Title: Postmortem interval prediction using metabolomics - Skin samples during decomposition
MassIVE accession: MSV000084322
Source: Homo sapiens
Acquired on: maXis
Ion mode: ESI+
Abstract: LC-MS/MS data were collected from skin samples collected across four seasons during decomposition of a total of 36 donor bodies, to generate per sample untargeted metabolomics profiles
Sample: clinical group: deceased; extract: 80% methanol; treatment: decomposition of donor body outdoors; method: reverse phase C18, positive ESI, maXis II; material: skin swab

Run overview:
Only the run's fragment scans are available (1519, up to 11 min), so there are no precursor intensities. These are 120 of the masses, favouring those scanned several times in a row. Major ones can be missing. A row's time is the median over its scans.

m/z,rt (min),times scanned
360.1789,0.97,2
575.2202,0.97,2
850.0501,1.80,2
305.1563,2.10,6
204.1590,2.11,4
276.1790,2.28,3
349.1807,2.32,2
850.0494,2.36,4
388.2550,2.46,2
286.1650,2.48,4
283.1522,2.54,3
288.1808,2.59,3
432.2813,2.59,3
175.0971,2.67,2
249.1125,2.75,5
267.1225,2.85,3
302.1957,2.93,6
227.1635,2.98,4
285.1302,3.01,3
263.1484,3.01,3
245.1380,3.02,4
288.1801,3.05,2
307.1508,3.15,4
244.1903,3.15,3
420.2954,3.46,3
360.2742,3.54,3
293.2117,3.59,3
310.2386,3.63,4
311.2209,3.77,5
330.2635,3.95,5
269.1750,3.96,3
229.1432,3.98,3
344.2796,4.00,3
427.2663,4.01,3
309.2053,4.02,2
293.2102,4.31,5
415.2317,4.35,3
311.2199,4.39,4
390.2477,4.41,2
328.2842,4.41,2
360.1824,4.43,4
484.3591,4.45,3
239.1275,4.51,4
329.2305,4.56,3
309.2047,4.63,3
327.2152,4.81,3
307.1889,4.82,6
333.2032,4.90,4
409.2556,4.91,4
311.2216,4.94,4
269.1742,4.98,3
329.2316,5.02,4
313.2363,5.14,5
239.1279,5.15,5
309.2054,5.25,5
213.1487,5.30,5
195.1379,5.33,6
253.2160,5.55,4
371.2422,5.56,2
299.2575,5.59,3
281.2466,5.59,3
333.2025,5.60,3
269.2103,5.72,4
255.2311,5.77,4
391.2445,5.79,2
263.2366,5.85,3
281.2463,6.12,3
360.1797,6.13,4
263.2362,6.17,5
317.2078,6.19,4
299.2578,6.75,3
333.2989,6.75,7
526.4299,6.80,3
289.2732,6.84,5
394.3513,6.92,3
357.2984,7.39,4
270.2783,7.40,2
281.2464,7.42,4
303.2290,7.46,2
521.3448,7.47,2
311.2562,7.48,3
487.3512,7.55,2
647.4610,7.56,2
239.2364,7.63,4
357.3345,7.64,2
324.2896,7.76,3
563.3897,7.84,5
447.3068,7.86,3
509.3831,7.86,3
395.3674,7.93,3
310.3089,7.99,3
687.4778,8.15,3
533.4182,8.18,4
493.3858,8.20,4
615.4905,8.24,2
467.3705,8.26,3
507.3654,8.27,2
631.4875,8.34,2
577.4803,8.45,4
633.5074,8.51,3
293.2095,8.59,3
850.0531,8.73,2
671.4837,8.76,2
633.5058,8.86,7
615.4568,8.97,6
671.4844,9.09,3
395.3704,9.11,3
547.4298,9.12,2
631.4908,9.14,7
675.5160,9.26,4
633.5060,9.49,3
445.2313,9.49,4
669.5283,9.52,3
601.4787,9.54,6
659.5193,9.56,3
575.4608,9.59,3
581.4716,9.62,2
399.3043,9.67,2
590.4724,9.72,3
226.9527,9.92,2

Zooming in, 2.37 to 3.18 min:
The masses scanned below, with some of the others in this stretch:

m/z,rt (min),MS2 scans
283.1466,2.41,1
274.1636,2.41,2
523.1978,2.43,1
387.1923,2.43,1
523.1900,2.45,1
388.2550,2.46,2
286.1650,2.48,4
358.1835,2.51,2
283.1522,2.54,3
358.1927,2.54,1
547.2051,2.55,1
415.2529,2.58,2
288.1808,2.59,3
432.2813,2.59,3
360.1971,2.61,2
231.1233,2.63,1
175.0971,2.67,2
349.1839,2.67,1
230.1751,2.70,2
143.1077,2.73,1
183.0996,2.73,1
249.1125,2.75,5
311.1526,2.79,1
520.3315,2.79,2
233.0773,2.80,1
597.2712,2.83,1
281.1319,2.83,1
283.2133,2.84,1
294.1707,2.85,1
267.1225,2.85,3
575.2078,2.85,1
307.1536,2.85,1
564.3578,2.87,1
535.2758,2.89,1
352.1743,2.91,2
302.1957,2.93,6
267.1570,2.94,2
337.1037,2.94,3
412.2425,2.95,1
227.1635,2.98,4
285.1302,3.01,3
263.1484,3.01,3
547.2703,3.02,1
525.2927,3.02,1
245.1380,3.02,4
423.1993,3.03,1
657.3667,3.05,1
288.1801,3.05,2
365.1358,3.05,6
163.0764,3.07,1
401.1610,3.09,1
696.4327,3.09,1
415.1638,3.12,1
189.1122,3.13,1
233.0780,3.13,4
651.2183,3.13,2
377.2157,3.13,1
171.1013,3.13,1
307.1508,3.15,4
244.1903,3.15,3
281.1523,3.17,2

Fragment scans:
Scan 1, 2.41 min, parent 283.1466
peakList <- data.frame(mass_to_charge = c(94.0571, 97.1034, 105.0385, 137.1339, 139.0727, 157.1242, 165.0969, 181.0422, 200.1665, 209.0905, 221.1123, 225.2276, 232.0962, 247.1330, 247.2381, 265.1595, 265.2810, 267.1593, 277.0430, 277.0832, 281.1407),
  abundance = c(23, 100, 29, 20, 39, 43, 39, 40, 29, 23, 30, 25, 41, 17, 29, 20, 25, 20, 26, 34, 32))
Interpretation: By mass alone: 157.1242 C9H17O2+, 137.1339 C10H17+. Formula: undetermined. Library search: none.

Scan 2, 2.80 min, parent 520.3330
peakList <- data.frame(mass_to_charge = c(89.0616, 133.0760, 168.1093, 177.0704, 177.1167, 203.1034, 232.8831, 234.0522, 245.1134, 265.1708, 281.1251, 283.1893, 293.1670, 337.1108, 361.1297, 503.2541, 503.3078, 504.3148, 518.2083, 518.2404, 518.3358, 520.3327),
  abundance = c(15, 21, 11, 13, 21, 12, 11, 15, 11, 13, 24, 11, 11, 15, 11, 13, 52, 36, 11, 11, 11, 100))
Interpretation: Best ion formula, uncertain: C22H50NO12+. A better scan would help confirm this.

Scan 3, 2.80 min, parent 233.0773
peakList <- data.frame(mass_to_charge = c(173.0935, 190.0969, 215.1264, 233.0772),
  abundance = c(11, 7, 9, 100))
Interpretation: Best ion formula, uncertain: C11H14NaO4+. Another ion of the same compound would help confirm this.

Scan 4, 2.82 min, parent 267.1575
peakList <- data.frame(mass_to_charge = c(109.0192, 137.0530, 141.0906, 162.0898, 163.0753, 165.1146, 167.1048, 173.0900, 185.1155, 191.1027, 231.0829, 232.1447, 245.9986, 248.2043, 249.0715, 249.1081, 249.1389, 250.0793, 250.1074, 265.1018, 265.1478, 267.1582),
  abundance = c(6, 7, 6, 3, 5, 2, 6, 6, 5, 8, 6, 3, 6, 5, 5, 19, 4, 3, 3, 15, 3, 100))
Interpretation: Best ion formula, uncertain: C15H23O4+. A better scan would help confirm this.

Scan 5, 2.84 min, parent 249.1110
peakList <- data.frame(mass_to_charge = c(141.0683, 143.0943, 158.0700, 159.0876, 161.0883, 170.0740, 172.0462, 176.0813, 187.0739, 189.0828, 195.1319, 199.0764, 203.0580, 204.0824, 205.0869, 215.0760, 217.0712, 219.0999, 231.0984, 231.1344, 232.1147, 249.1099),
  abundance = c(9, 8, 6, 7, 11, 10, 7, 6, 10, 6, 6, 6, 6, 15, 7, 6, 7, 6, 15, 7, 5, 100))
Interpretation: Best ion formula, uncertain: C14H17O4+.

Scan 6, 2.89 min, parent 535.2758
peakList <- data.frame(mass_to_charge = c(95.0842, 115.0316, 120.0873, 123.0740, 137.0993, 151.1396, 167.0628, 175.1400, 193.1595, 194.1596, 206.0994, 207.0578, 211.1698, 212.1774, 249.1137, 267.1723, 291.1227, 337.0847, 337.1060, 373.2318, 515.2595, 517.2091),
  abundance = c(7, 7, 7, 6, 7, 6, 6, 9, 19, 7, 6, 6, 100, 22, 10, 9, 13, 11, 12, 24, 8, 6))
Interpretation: Best ion formula, uncertain: C25H43O12+.
Annotated peaks:
- m/z 95.0842 C7H11+
- m/z 193.1595 C13H21O+
- m/z 211.1698 C13H23O2+
- m/z 249.1137 C14H17O4+
- m/z 267.1723 C19H23O+
- m/z 291.1227 C16H19O5+

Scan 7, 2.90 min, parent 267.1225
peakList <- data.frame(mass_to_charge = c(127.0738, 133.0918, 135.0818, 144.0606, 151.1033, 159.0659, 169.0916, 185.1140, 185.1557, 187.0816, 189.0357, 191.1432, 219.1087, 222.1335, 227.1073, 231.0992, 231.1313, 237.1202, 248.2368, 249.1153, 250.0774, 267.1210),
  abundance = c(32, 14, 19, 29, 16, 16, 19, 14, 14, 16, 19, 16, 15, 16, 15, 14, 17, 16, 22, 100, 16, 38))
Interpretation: Best ion formula, uncertain: C15H15N4O+. A better scan would help confirm this.

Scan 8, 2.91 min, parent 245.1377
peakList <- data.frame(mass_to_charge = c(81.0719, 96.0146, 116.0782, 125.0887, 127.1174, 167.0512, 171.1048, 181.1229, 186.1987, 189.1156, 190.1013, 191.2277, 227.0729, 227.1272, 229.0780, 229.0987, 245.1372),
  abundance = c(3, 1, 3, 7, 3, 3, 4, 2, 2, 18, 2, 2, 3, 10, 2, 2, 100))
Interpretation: Ion formula C12H21O5+; adduct and structure open. A better scan would help confirm this.

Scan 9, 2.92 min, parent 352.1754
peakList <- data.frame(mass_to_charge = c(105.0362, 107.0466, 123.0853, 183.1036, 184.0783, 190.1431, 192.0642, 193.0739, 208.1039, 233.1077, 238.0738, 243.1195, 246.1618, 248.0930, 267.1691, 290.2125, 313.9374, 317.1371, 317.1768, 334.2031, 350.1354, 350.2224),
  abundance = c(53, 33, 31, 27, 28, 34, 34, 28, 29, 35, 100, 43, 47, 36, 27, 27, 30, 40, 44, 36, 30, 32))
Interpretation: Precursor loses H2O + NH3 to 317.1371. Formula: undetermined. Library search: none.

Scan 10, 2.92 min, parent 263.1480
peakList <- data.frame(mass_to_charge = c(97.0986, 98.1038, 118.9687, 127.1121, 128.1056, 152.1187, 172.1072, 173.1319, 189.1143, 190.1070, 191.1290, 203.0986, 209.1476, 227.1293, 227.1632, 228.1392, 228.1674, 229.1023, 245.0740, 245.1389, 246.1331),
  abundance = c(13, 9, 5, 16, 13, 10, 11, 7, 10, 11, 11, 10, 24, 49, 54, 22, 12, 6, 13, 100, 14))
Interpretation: Ion C12H23O6+, likely [M+H]+ of C12H22O6; structure open. A better scan would help confirm this.
Annotated peaks:
- m/z 127.1121 C8H15O+
- m/z 189.1143 C9H17O4+ (C3H6O2 lost)
- m/z 191.1290 C9H19O4+ (C3H4O2 lost)
- m/z 227.1293 C12H19O4+ (2 H2O lost)
- m/z 245.1389 C12H21O5+ (H2O lost)

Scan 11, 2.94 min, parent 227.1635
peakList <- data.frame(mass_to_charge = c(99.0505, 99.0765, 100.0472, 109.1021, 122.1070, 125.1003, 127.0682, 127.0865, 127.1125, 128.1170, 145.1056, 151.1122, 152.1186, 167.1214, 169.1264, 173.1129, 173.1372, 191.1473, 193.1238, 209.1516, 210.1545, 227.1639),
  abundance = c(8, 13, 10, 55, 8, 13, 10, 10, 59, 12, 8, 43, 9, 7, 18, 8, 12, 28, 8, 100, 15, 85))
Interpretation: Ion C13H23O3+, likely [M+H]+ of C13H22O3; structure open.
Annotated peaks:
- m/z 109.1021 C8H13+
- m/z 127.1125 C8H15O+
- m/z 151.1122 C10H15O+ (C3H8O2 lost)
- m/z 193.1238 C12H17O2+
- m/z 209.1516 C13H21O2+ (H2O lost)
- m/z 227.1639 C13H23O3+ precursor

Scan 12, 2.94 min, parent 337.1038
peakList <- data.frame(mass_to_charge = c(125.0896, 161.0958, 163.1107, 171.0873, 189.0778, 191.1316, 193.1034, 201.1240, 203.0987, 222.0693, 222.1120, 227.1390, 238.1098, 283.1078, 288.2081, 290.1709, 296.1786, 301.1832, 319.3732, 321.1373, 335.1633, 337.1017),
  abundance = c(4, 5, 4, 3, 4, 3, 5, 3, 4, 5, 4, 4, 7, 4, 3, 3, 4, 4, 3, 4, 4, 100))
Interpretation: Best ion formula, uncertain: C18H18NaO5+. Another ion of the same compound would help confirm this.

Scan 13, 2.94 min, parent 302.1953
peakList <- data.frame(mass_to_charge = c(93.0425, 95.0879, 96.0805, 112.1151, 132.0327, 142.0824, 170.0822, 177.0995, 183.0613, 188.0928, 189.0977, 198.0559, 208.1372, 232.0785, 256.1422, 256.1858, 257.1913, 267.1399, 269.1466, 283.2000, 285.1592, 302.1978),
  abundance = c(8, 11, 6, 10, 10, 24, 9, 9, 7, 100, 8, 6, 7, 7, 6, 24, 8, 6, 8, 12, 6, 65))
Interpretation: Ion C15H28NO5+, likely [M+H]+ of C15H27NO5; structure open. A better scan would help confirm this.
Annotated peaks:
- m/z 96.0805 C6H10N+
- m/z 170.0822 C8H12NO3+
- m/z 188.0928 C8H14NO4+
- m/z 302.1978 C15H28NO5+ precursor

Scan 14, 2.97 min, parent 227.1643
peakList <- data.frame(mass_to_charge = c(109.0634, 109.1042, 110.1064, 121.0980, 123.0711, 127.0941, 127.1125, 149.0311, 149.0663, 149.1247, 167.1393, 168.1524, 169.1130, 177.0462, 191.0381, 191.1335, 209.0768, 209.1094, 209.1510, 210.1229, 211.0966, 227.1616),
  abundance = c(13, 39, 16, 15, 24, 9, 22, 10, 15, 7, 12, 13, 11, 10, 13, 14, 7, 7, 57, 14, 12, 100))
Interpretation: Best ion formula, uncertain: C13H23O3+.

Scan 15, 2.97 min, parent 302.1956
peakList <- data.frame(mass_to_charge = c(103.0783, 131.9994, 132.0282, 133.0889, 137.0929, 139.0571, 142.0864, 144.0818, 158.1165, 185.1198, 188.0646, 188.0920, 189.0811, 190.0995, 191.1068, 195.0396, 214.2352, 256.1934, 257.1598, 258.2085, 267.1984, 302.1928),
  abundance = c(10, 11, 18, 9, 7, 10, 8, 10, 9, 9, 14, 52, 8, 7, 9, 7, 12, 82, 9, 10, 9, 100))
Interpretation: Best ion formula, uncertain: C15H28NO5+.
Annotated peaks:
- m/z 132.0282 C4H6NO4+
- m/z 142.0864 C7H12NO2+
- m/z 144.0818 C10H10N+
- m/z 158.1165 C8H16NO2+
- m/z 188.0920 C8H14NO4+
- m/z 191.1068 C12H15O2+
- m/z 256.1934 C14H26NO3+ (CH2O2 lost)
- m/z 258.2085 C14H28NO3+ (CO2 lost)
- m/z 302.1928 C15H28NO5+ precursor

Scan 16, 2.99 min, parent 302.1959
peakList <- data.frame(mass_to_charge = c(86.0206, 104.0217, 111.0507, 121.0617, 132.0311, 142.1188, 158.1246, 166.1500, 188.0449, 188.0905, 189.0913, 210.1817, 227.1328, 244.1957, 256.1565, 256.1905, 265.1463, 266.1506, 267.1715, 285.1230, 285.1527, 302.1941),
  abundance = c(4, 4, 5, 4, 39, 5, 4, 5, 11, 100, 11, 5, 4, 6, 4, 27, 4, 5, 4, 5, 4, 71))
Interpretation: Ion C15H28NO5+, likely [M+H]+ of C15H27NO5; structure open. Likely class: Carboxylic acids and derivatives. A better scan would help confirm this.
Annotated peaks:
- m/z 188.0905 C8H14NO4+
- m/z 256.1565 C13H22NO4+ (C2H6O lost)
- m/z 256.1905 C14H26NO3+ (CH2O2 lost)
- m/z 302.1941 C15H28NO5+ precursor

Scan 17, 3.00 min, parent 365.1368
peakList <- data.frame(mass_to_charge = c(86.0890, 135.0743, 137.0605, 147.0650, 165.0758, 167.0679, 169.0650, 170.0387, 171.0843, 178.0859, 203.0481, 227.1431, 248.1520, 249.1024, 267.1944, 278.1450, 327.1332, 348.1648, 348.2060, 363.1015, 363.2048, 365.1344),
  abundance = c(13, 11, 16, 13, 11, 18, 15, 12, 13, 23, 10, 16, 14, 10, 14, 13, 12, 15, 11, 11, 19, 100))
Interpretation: Best ion formula, uncertain: C20H22NaO5+. Another ion of the same compound would help confirm this.

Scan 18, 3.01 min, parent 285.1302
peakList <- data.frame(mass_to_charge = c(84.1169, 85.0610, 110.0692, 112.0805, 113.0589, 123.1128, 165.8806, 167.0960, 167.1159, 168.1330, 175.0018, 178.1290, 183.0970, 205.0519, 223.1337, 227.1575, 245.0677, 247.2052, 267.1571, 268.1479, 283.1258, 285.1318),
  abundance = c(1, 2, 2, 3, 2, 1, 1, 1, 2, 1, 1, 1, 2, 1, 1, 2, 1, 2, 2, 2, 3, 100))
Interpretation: Elutes with scan 10, and together they fit one molecule, C12H22O6, as [M+H]+ there and [M+Na]+ here. So this ion is probably C12H22NaO6+.

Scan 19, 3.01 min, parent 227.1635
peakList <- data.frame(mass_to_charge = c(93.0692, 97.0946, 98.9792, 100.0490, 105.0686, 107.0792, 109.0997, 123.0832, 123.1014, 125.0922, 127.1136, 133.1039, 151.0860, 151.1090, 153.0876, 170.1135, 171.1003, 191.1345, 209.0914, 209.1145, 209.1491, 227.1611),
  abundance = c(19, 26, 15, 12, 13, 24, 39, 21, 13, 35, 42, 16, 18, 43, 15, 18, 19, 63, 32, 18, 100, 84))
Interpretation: Precursor loses C4H8 to 171.1003. By mass alone: 127.1136 C8H15O+. Formula: undetermined. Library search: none.

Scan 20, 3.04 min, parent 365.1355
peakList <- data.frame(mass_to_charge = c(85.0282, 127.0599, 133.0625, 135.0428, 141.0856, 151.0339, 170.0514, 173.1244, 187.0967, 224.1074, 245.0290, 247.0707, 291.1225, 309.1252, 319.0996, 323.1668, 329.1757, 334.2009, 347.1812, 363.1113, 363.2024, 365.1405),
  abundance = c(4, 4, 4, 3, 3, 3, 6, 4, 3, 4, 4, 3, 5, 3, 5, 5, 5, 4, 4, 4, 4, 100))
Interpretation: Ion formula C20H22NaO5+; adduct and structure open. Another ion of the same compound would help confirm this.

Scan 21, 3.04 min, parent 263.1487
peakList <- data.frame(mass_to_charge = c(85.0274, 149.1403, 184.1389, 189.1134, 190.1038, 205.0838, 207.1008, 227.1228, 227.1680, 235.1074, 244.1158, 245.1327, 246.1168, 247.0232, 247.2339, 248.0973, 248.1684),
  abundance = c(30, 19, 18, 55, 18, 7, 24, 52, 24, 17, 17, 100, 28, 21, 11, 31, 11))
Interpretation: Ion formula C12H23O6+; adduct and structure open. A better scan would help confirm this. Much of the strong signal is not assigned to this ion.

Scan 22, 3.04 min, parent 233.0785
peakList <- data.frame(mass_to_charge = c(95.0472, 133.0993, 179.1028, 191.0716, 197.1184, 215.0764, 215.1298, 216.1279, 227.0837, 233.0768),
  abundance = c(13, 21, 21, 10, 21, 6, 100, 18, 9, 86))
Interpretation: Best ion formula, uncertain: C11H14NaO4+. Another ion of the same compound would help confirm this. Much of the strong signal is not assigned to this ion.

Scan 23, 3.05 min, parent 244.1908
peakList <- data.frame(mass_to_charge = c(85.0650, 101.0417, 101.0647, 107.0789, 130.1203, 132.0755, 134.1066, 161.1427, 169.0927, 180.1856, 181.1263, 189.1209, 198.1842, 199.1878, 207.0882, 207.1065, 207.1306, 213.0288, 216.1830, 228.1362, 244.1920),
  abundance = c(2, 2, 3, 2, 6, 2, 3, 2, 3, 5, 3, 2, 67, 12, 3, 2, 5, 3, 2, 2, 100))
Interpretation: Ion C13H26NO3+, likely [M+H]+ of C13H25NO3; structure open.
Annotated peaks:
- m/z 198.1842 C12H24NO+ (CH2O2 lost)
- m/z 244.1920 C13H26NO3+ precursor

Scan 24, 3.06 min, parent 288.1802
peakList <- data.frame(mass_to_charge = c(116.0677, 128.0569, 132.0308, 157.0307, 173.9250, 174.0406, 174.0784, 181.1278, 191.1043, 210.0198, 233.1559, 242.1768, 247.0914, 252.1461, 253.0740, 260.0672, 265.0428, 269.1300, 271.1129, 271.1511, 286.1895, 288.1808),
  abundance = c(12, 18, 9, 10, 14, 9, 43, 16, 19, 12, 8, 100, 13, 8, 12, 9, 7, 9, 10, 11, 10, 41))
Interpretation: Best ion formula, uncertain: C14H26NO5+. A better scan would help confirm this.

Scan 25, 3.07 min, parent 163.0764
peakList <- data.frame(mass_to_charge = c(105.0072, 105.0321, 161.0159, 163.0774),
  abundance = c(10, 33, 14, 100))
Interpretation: Ion C10H11O2+, likely [M+H]+ of C10H10O2; structure open. A better scan would help confirm this.
Structure candidates for C10H10O2 [M+H]+, most likely first:
- Allyl benzoate, C=CCOC(=O)c1ccccc1 0.28
- Benzoylacetone, CC(=O)CC(=O)c1ccccc1 0.07
- 1-(7-methoxycyclohepta-1,3,4,6-tetraen-1-yl)ethanone, COC1=CC=C=CC=C1C(C)=O 0.04
- other 0.61
Annotated peaks:
- m/z 105.0321 C7H5O+ (C3H6O lost)

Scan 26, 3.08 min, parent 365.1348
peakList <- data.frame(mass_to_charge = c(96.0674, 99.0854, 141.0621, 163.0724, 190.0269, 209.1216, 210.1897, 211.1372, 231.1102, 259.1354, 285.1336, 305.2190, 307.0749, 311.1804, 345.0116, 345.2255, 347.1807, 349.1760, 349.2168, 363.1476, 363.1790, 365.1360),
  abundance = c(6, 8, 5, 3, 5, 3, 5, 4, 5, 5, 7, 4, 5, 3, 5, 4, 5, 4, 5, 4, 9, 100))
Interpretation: Ion formula C20H22NaO5+; adduct and structure open. Another ion of the same compound would help confirm this.

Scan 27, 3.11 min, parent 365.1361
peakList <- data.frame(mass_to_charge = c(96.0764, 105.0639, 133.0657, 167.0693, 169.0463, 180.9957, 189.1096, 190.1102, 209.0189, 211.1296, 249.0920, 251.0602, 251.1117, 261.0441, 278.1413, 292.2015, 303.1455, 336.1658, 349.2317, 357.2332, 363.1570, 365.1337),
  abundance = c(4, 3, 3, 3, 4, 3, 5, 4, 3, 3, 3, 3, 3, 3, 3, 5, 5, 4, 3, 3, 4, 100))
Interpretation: Ion formula C20H22NaO5+; adduct and structure open. Another ion of the same compound would help confirm this.

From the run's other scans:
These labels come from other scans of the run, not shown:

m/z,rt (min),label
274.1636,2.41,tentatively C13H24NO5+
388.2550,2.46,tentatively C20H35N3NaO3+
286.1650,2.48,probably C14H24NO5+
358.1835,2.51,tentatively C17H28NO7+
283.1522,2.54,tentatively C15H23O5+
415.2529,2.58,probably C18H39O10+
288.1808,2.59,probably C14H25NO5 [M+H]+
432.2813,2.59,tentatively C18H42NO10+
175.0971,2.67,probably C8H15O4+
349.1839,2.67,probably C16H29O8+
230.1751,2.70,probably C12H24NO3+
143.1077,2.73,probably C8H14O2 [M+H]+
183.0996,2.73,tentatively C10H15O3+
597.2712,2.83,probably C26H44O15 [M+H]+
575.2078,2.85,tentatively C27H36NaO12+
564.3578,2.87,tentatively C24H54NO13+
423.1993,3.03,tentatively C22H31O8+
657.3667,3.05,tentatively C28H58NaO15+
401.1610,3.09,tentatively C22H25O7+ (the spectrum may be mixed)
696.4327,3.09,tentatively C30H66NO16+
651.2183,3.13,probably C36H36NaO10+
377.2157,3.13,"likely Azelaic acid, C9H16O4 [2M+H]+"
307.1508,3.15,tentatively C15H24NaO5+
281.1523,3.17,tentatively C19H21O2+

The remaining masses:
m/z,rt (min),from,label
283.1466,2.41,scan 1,unlabelled
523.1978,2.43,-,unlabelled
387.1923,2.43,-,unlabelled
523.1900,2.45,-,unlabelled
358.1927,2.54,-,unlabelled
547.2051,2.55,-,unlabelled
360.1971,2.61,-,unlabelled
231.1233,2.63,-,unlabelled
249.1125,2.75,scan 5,tentatively C14H17O4+
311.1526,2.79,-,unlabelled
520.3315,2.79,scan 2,tentatively C22H50NO12+
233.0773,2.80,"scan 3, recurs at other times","tentatively C11H14NaO4+ (perhaps background, or a peak's tail)"
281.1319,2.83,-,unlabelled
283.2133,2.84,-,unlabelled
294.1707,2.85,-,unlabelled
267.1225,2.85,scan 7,tentatively C15H15N4O+
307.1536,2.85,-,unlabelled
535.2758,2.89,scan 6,tentatively C25H43O12+
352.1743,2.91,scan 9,unlabelled
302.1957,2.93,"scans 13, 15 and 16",probably C15H27NO5 [M+H]+
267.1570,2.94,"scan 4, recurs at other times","tentatively C15H23O4+ (perhaps background, or a peak's tail)"
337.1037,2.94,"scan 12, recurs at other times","tentatively C18H18NaO5+ (perhaps background, or a peak's tail)"
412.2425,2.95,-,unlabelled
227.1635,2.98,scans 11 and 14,probably C13H22O3 [M+H]+
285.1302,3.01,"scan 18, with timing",probably [M+Na]+ of the molecule that gives 263.1484 (C12H22O6)
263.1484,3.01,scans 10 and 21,probably C12H22O6 [M+H]+
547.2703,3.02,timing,probably [2M+Na]+ of the molecule that gives 263.1484 (C12H22O6)
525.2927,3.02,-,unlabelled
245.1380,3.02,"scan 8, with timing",probably [M+H-H2O]+ of the molecule that gives 263.1484 (C12H22O6)
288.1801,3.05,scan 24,tentatively C14H26NO5+
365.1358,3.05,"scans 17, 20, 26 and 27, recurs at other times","tentatively C20H22NaO5+ (perhaps background, or a peak's tail)"
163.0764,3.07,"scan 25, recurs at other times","probably C10H10O2 [M+H]+ (perhaps background, or a peak's tail)"
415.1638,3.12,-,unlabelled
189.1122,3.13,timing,probably [M+H]+ of the molecule that gives 377.2157 (likely Azelaic acid)
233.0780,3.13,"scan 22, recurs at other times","tentatively C11H14NaO4+ (the spectrum may be mixed) (perhaps background, or a peak's tail)"
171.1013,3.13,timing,probably [M+H-H2O]+ of the molecule that gives 377.2157 (likely Azelaic acid)
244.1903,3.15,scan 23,probably C13H25NO3 [M+H]+

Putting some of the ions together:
- At 3.01 min, 4 masses probably come from one molecule, C12H22O6: 263.1484 [M+H]+, 285.1302 [M+Na]+, 245.1380 [M+H-H2O]+ and 547.2703 [2M+Na]+.
- At 3.13 min, 3 masses probably come from one molecule, likely Azelaic acid (C9H16O4): 377.2157 [2M+H]+, 189.1122 [M+H]+ and 171.1013 [M+H-H2O]+.